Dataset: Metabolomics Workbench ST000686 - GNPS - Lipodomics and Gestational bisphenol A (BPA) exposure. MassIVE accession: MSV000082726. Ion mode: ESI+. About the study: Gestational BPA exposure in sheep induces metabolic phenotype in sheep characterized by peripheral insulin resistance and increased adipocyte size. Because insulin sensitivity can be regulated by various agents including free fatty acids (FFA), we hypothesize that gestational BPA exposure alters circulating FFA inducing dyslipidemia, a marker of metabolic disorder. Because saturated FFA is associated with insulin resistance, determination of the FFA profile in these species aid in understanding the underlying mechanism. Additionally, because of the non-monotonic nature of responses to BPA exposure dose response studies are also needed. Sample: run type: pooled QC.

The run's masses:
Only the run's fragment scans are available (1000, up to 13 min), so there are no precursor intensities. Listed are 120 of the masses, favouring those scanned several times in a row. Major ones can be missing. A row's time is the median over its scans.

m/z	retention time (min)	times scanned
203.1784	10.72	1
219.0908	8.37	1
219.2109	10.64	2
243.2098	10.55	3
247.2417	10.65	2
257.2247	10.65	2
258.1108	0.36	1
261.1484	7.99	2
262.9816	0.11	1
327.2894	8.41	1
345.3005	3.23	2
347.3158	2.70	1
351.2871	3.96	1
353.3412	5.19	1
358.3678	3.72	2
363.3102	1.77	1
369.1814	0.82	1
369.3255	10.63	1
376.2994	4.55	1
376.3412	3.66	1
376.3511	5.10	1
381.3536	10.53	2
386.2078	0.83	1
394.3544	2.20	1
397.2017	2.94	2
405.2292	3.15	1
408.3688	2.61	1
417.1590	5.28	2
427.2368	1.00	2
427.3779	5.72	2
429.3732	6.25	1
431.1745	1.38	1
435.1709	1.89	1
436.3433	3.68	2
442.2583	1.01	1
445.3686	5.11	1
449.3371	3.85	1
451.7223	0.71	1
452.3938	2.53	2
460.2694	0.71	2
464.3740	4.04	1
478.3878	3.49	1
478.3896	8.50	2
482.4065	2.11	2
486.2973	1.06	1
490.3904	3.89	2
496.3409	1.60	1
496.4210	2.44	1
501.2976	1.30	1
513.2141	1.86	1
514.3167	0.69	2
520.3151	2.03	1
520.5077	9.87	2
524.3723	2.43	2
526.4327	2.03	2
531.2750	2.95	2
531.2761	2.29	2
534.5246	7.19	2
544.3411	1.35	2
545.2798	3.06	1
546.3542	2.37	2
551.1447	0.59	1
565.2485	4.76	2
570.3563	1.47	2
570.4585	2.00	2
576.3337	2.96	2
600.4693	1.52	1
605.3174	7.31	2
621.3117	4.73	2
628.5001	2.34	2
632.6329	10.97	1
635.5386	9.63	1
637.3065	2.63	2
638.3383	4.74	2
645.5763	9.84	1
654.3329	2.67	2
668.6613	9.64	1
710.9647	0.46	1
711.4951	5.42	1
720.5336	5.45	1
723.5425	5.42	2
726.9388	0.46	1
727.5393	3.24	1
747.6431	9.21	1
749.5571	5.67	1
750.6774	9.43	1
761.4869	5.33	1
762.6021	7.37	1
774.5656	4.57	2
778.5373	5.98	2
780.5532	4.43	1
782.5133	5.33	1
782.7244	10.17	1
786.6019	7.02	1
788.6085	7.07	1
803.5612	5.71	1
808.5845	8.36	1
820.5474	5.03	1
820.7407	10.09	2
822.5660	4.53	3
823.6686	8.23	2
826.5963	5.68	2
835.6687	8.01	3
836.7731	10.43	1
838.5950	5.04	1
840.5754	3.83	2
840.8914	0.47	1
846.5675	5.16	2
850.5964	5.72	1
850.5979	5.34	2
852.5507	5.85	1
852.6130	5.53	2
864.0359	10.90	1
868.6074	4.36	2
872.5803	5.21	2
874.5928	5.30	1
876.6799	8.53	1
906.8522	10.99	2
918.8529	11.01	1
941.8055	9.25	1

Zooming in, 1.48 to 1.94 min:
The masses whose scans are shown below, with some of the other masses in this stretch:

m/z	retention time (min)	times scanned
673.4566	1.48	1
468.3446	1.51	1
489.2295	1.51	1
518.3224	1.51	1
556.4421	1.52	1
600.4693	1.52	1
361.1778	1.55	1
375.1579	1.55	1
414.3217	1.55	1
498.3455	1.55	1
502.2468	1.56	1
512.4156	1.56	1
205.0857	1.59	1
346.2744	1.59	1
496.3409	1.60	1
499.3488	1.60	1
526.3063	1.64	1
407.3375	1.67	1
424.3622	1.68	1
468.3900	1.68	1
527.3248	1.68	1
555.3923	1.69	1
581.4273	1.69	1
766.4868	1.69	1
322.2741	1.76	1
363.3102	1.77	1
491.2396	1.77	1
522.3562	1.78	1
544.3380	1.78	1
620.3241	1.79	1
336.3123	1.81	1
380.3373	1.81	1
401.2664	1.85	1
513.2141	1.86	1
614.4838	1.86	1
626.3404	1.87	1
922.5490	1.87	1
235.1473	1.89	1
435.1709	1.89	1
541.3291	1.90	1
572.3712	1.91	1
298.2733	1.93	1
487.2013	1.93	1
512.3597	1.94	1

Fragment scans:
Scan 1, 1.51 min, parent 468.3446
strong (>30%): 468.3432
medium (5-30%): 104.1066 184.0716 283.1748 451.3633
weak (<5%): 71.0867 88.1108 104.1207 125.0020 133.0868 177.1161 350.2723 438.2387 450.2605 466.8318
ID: By mass alone: 104.1066 C5H14NO+, 88.1108 C5H14N+, 71.0867 C5H11+.

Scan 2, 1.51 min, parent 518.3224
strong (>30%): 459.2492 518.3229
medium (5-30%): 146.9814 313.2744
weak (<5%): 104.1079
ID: Tentatively the lipid LPC 16:0 (C24H50NO7P, [M+Na]+). Estimated probability 0.64.
Annotated peaks: 518.3229 C24H50NNaO7P+ (precursor); 459.2492 C21H41NaO7P+ (C3H9N lost); 313.2744 C19H37O3+; 146.9814 C2H5NaO4P+

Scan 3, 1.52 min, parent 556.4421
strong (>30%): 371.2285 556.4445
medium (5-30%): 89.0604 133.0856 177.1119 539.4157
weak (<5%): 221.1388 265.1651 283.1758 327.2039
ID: [M+NH4]+ of C28H58O9; probably Octaethylene glycol monododecyl ether, CCCCCCCCCCCCOCCOCCOCCOCCOCCOCCOCCOCCO or a near isomer. Estimated probability 0.71.
Annotated peaks: 556.4445 C28H62NO9+ (precursor); 539.4157 C28H59O9+ (NH3 lost); 371.2285 C16H35O9+; 327.2039 C14H31O8+; 221.1388 C10H21O5+; 177.1119 C8H17O4+; 133.0856 C6H13O3+; 89.0604 C4H9O2+

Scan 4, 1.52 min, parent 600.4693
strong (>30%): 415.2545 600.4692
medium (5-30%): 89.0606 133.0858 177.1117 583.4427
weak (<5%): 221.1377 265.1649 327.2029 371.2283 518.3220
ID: Tentatively Polidocanol, CCCCCCCCCCCCOCCOCCOCCOCCOCCOCCOCCOCCOCCO or a related isomer (C30H62O10, [M+NH4]+). Estimated probability 0.65. Likely class: Organooxygen compounds.
Annotated peaks: 600.4692 C30H66NO10+ (precursor); 583.4427 C30H63O10+ (NH3 lost); 415.2545 C18H39O10+; 371.2283 C16H35O9+; 221.1377 C10H21O5+; 177.1117 C8H17O4+; 133.0858 C6H13O3+; 89.0606 C4H9O2+

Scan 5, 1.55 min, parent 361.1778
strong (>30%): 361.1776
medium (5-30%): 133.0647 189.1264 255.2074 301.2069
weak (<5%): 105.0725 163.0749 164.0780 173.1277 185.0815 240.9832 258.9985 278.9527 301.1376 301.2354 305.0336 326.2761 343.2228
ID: Composition C22H26NaO3+; not identified further. Another ion of the same compound would help confirm this.

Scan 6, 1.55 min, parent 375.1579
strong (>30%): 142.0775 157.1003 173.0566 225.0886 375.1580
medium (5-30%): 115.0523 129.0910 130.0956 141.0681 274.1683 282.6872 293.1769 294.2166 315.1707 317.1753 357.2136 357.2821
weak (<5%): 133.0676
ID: Ion C22H24NaO4+, likely [M+Na]+ of C22H24O4; structure open. Estimated probability 0.74.
Annotated peaks: 375.1580 C22H24NaO4+ (precursor); 225.0886 C13H14NaO2+; 173.0566 C9H10NaO2+; 157.1003 C12H13+; 129.0910 C7H13O2+

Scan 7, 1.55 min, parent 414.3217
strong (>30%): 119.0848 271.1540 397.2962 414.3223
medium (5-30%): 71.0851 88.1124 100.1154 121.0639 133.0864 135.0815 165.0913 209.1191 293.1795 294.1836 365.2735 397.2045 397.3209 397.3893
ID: Composition C23H44NO5+; not identified further. Estimated probability 0.99.
Annotated peaks: 414.3223 C23H44NO5+ (precursor); 397.2962 C23H41O5+ (NH3 lost); 271.1540 C14H23O5+; 165.0913 C10H13O2+; 135.0815 C9H11O+; 121.0639 C8H9O+; 119.0848 C9H11+; 71.0851 C5H11+

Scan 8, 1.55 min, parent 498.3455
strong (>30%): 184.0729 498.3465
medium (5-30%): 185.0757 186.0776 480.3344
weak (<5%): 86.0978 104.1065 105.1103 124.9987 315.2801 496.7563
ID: Best ion formula, uncertain: C24H51NO7P+. What was isolated is the M+2 isotope of that ion.

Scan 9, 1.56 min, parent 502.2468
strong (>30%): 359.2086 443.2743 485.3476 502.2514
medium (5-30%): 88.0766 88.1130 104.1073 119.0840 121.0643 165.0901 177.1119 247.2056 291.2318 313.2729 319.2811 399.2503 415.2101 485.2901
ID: By mass alone: 104.1073 C5H14NO+, 88.1130 C5H14N+, 88.0766 C4H10NO+.

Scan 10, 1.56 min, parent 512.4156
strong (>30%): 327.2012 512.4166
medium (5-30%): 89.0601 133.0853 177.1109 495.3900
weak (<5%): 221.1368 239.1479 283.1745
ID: Ion C26H58NO8+, likely [M+NH4]+ of C26H54O8; structure open. Estimated probability 0.97.
Candidates for C26H54O8 [M+NH4]+, with the chance of each: 18% Dodecylheptaglycol, CCCCCCCCCCCCOCCOCCOCCOCCOCCOCCOCCO; 7% CCCCCCCCCCC(C)OCCOCCOCCOCCOCCOCCOCCO (in silico); 6% CCCCCCCC(CCCC)OCCOCCOCCOCCOCCOCCOCCO; 69% none of these
Annotated peaks: 512.4166 C26H58NO8+ (precursor); 495.3900 C26H55O8+ (NH3 lost); 327.2012 C14H31O8+; 283.1745 C12H27O7+; 221.1368 C10H21O5+; 177.1109 C8H17O4+; 133.0853 C6H13O3+; 89.0601 C4H9O2+

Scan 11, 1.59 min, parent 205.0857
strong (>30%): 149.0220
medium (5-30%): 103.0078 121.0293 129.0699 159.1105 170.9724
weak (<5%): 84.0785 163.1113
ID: [M+H-H2O]+ of C12H14O4; probably Monobutyl phthalate, CCCCOC(=O)c1ccccc1C(=O)O or a near isomer. Estimated probability 0.83.
Candidates for C12H14O4 [M+H-H2O]+, with the chance of each: 44% Monobutyl phthalate, CCCCOC(=O)c1ccccc1C(=O)O; 56% none of these
Annotated peaks: 149.0220 C8H5O3+ (C4H8 lost); 129.0699 C10H9+ (C2H4O3 lost); 121.0293 C7H5O2+ (C5H8O lost)

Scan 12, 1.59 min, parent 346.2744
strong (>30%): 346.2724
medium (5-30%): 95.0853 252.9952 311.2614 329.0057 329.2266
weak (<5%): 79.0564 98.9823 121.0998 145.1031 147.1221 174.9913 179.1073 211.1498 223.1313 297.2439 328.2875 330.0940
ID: Best ion formula, uncertain: C22H36NO2+.

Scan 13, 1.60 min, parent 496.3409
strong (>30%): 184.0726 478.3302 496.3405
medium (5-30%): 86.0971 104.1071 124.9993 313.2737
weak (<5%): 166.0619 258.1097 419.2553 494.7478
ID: Comes out with scan 2, and the two masses fit one molecule, C24H50NO7P, as [M+Na]+ there and [M+H]+ here. [M+H]+ of LPC 16:0, C24H50NO7P (rule-based lipid annotation).
Annotated peaks: 496.3405 C24H51NO7P+ (precursor); 478.3302 C24H49NO6P+ (H2O lost); 313.2737 C19H37O3+; 258.1097 C8H21NO6P+; 184.0726 C5H15NO4P+; 124.9993 C2H6O4P+; 104.1071 C5H14NO+; 86.0971 C5H12N+

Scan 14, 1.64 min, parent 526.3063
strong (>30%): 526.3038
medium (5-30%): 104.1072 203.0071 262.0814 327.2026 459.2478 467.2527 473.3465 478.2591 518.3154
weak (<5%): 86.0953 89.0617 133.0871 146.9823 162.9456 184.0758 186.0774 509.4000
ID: By mass alone: 104.1072 C5H14NO+, 86.0953 C5H12N+.

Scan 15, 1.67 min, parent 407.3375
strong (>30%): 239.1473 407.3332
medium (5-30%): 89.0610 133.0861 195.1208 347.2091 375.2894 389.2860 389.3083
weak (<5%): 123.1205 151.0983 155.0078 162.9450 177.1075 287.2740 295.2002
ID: Tentatively Laureth-5, CCCCCCCCCCCCOCCOCCOCCOCCOCCO or a related isomer (C22H46O6, [M+H]+). Estimated probability 0.59.
Candidates for C22H46O6 [M+H]+, with the chance of each: 38% Laureth-5, CCCCCCCCCCCCOCCOCCOCCOCCOCCO; 9% CCCCCCCCCCC(C)OCCOCCOCCOCCOCCO; 53% none of these
Annotated peaks: 407.3332 C22H47O6+ (precursor); 287.2740 C21H35+; 239.1473 C10H23O6+; 195.1208 C8H19O5+

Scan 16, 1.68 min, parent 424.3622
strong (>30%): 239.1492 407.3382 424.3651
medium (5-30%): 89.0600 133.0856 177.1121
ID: Appears at about the same time as scan 15, and together they fit one molecule, C22H46O6, as [M+H]+ there and [M+NH4]+ here. [M+NH4]+ of C22H46O6; probably Laureth-5, CCCCCCCCCCCCOCCOCCOCCOCCOCCO or a near isomer. Estimated probability 0.78. Likely class: Organooxygen compounds.
Annotated peaks: 424.3651 C22H50NO6+ (precursor); 407.3382 C22H47O6+ (NH3 lost); 239.1492 C10H23O6+

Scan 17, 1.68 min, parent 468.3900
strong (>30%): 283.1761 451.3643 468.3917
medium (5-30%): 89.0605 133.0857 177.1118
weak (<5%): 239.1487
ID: Ion C24H54NO7+, likely [M+NH4]+ of C24H50O7; structure open. Estimated probability 0.98.
Candidates for C24H50O7 [M+NH4]+, with the chance of each: 45% Hexaethylene glycol monododecyl ether, CCCCCCCCCCCCOCCOCCOCCOCCOCCOCCO; 4% CCCCCCCCCCC(C)OCCOCCOCCOCCOCCOCCO (in silico); 3% CCCCCCCC(CCCC)OCCOCCOCCOCCOCCOCCO; 48% none of these
Annotated peaks: 468.3917 C24H54NO7+ (precursor); 451.3643 C24H51O7+ (NH3 lost); 283.1761 C12H27O7+

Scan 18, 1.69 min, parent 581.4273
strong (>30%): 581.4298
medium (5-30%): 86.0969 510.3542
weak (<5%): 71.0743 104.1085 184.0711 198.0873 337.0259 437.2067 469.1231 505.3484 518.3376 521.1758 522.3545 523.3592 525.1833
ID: Best ion formula, uncertain: C29H62N2O7P+. Estimated probability 0.52.
Candidates for C29H62N2O7P [M]+, with the chance of each: 7% CCCCCCCCCCCCCCCCCCNC(=O)OCC(COP(=O)(OC)OCC[N+](C)(C)C)OC (in silico); 3% CCCCCCCCCCCCCCCCCCOCC(COP(=O)(OC)OCC[N+](C)(C)C)OC(=O)NC (in silico); 90% none of these
Annotated peaks: 581.4298 C29H62N2O7P+ (precursor); 522.3545 C26H53NO7P+ (C3H9N lost); 510.3542 C25H53NO7P+ (C4H9N lost); 198.0873 C6H17NO4P+; 86.0969 C5H12N+

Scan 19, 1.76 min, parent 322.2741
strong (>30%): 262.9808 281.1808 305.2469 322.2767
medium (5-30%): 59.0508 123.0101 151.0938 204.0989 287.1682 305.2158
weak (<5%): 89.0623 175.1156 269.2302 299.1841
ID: Best ion formula, uncertain: C20H36NO2+.

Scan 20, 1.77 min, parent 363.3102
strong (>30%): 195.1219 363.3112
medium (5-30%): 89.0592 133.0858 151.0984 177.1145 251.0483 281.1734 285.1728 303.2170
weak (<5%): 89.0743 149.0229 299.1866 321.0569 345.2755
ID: Tentatively 3,6,9,12-Tetraoxatetracosan-1-ol, CCCCCCCCCCCCOCCOCCOCCOCCO or a related isomer (C20H42O5, [M+H]+). Estimated probability 0.54.
Annotated peaks: 363.3112 C20H43O5+ (precursor); 195.1219 C8H19O5+

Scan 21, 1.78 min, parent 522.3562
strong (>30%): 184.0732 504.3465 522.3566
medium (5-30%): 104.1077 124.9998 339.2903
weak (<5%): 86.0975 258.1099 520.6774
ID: lysophosphatidylcholine; LPC 18:1; C26H52NO7P; [M+H]+. The chain is known only by its carbons and double bonds.
Annotated peaks: 522.3566 C26H53NO7P+ (precursor); 504.3465 C26H51NO6P+ (H2O lost); 339.2903 C21H39O3+; 184.0732 C5H15NO4P+; 124.9998 C2H6O4P+; 104.1077 C5H14NO+; 86.0975 C5H12N+

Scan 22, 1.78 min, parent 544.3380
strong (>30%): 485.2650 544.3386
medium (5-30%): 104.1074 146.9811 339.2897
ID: Appears at about the same time as scan 21, and together they fit one molecule, C26H52NO7P, as [M+H]+ there and [M+Na]+ here. Tentatively the lipid LPC 18:1 (C26H52NO7P, [M+Na]+). Estimated probability 0.58.
Annotated peaks: 544.3386 C26H52NNaO7P+ (precursor); 485.2650 C23H43NaO7P+ (C3H9N lost); 339.2897 C21H39O3+; 146.9811 C2H5NaO4P+; 104.1074 C5H14NO+

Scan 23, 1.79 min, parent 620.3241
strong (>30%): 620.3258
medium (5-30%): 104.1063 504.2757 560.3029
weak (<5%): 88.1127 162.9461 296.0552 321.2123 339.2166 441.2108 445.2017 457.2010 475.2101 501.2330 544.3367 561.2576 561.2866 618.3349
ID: Mass differences fit C2H4O2 to 560.3029. By mass alone: 104.1063 C5H14NO+, 88.1127 C5H14N+. Formula candidates: C36H46NO8+ 0.23.

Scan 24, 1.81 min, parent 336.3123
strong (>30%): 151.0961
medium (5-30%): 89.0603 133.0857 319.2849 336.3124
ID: [M+NH4]+ of C18H38O4; probably Triethylene Glycol Monododecyl Ether, CCCCCCCCCCCCOCCOCCOCCO or a near isomer. Estimated probability 0.80.
Annotated peaks: 336.3124 C18H42NO4+ (precursor); 319.2849 C18H39O4+ (NH3 lost); 151.0961 C6H15O4+

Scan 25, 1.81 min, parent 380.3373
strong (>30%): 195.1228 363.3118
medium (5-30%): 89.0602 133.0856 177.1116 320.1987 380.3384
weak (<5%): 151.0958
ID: Appears at about the same time as scan 20, and together they fit one molecule, C20H42O5, as [M+H]+ there and [M+NH4]+ here. [M+NH4]+ of C20H42O5; probably 3,6,9,12-Tetraoxatetracosan-1-ol, CCCCCCCCCCCCOCCOCCOCCOCCO or a near isomer. Estimated probability 0.79.
Annotated peaks: 380.3384 C20H46NO5+ (precursor); 363.3118 C20H43O5+ (NH3 lost); 195.1228 C8H19O5+; 151.0958 C6H15O4+

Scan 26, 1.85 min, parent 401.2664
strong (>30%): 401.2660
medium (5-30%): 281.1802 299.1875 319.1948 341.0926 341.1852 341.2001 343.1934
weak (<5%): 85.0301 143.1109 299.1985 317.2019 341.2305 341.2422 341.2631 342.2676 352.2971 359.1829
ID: Elutes with scan 25, and together they fit one molecule, C20H42O5, as [M+NH4]+ there and [M+K]+ here. The ion is then C20H42KO5+.

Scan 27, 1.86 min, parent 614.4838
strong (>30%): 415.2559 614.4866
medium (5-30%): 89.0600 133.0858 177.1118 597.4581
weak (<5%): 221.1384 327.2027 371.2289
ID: Ion C31H68NO10+, likely [M+NH4]+ of C31H64O10; structure open. Estimated probability 0.85.
Candidates for C31H64O10 [M+NH4]+, with the chance of each: 5% CCCCCCCCCCCCCOCCOCCOCCOCCOCCOCCOCCOCCOCCO; 5% CCCCCCCC(CCCCC)OCCOCCOCCOCCOCCOCCOCCOCCOCCO; 3% CCCCCCCCCCCC(C)OCCOCCOCCOCCOCCOCCOCCOCCOCCO (in silico); 87% none of these
Annotated peaks: 614.4866 C31H68NO10+ (precursor); 597.4581 C31H65O10+ (NH3 lost); 415.2559 C18H39O10+; 371.2289 C16H35O9+; 327.2027 C14H31O8+; 221.1384 C10H21O5+; 177.1118 C8H17O4+; 133.0858 C6H13O3+; 89.0600 C4H9O2+

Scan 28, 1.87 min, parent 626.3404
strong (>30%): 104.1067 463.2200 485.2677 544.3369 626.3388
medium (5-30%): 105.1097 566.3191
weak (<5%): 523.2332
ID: Mass differences fit C2H4O2 to 566.3191. By mass alone: 104.1067 C5H14NO+.

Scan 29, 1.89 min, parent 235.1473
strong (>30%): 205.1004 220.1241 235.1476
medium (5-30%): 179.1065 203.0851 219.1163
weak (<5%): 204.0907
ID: Best ion formula, uncertain: C18H19+. Estimated probability 0.70.
Annotated peaks: 235.1476 C18H19+ (precursor); 219.1163 C17H15+ (CH4 lost); 205.1004 C16H13+ (C2H6 lost)

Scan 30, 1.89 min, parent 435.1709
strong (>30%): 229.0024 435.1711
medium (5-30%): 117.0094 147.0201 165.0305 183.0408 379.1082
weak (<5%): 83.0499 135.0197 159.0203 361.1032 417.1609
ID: Ion C19H33O7P2+, likely [M+H]+ of C19H32O7P2; structure open. Estimated probability 0.81.
Candidates for C19H32O7P2 [M+H]+, with the chance of each: 18% CC(C)(C)c1ccc(OP2OCC(CO)(COP(O)O)CO2)c(C(C)(C)C)c1 (in silico); 82% none of these
Annotated peaks: 435.1711 C19H33O7P2+ (precursor); 379.1082 C15H25O7P2+ (C4H8 lost); 229.0024 C5H11O6P2+; 165.0305 C5H10O4P+; 159.0203 C6H8O3P+; 147.0201 C5H8O3P+; 135.0197 C4H8O3P+; 83.0499 C5H7O+

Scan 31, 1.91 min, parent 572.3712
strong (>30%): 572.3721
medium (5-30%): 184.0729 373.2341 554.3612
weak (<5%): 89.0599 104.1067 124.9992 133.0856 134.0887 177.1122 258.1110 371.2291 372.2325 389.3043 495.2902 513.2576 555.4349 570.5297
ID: Ion C30H55NO7P+, likely [M+H]+ of C30H54NO7P; structure open. Estimated probability 0.81.
Annotated peaks: 572.3721 C30H55NO7P+ (precursor); 554.3612 C30H53NO6P+ (H2O lost); 495.2902 C27H44O6P+; 373.2341 C16H38O7P+; 372.2325 C19H35NO4P+; 184.0729 C5H15NO4P+; 104.1067 C5H14NO+

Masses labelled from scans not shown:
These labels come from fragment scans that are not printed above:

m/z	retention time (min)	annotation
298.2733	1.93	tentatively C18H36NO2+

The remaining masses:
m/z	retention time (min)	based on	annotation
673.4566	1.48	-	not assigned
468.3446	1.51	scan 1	not assigned
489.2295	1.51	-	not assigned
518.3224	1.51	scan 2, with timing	probably [M+Na]+ of the molecule that gives 496.3409 (LPC 16:0)
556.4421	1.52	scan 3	likely Octaethylene glycol monododecyl ether or an isomer, C28H58O9 [M+NH4]+, usually a lab contaminant
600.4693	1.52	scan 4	tentatively Polidocanol or an isomer, C30H62O10 [M+NH4]+, usually a lab contaminant
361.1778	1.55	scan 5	probably C22H26NaO3+
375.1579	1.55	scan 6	probably C22H24O4 [M+Na]+
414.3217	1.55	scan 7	C23H44NO5+
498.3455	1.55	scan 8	perhaps an isotope peak of C24H51NO7P+
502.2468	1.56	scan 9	not assigned
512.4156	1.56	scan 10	probably C26H54O8 [M+NH4]+, in a PEG-type series, so probably a contaminant
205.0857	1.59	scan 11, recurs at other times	likely Monobutyl phthalate or an isomer, C12H14O4 [M+H-H2O]+, usually a lab contaminant (perhaps background, or a peak's tail)
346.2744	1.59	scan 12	tentatively C22H36NO2+
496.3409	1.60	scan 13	LPC 16:0, C24H50NO7P [M+H]+
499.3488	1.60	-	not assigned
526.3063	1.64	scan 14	not assigned
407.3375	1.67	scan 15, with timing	probably [M+H]+ of the molecule that gives 424.3622 (likely Laureth-5 or an isomer), usually a lab contaminant
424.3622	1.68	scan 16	likely Laureth-5 or an isomer, C22H46O6 [M+NH4]+, usually a lab contaminant
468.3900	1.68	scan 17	probably C24H50O7 [M+NH4]+, in a PEG-type series, so probably a contaminant
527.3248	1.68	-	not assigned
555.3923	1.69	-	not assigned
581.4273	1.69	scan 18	tentatively C29H62N2O7P+
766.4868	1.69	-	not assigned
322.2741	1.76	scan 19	tentatively C20H36NO2+
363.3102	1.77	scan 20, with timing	probably [M+H]+ of the molecule that gives 380.3373 (likely 3,6,9,12-Tetraoxatetracosan-1-ol or an isomer), usually a lab contaminant
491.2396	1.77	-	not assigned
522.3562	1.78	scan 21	LPC 18:1, C26H52NO7P [M+H]+
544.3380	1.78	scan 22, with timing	probably [M+Na]+ of the molecule that gives 522.3562 (LPC 18:1)
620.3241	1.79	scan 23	not assigned
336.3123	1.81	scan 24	likely Triethylene Glycol Monododecyl Ether or an isomer, C18H38O4 [M+NH4]+, usually a lab contaminant
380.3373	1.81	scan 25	likely 3,6,9,12-Tetraoxatetracosan-1-ol or an isomer, C20H42O5 [M+NH4]+, usually a lab contaminant
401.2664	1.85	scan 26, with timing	probably [M+K]+ of the molecule that gives 380.3373 (likely 3,6,9,12-Tetraoxatetracosan-1-ol or an isomer), usually a lab contaminant
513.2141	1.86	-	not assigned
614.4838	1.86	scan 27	probably C31H64O10 [M+NH4]+, in a PEG-type series, so probably a contaminant
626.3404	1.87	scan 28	not assigned
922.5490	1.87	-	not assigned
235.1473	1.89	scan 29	tentatively C18H19+
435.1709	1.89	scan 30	probably C19H32O7P2 [M+H]+
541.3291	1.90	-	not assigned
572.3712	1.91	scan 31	probably C30H54NO7P [M+H]+
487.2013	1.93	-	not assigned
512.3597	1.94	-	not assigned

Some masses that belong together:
- At 1.60 min, 2 masses probably come from one molecule, LPC 16:0 (C24H50NO7P): 496.3409 [M+H]+ and 518.3224 [M+Na]+.
- At 1.68 min, 2 masses probably come from one molecule, likely Laureth-5 or an isomer (C22H46O6), usually a lab contaminant: 424.3622 [M+NH4]+ and 407.3375 [M+H]+.
- At 1.78 min, 2 masses probably come from one molecule, LPC 18:1 (C26H52NO7P): 522.3562 [M+H]+ and 544.3380 [M+Na]+.
- At 1.81 min, 3 masses probably come from one molecule, likely 3,6,9,12-Tetraoxatetracosan-1-ol or an isomer (C20H42O5), usually a lab contaminant: 380.3373 [M+NH4]+, 363.3102 [M+H]+ and 401.2664 [M+K]+.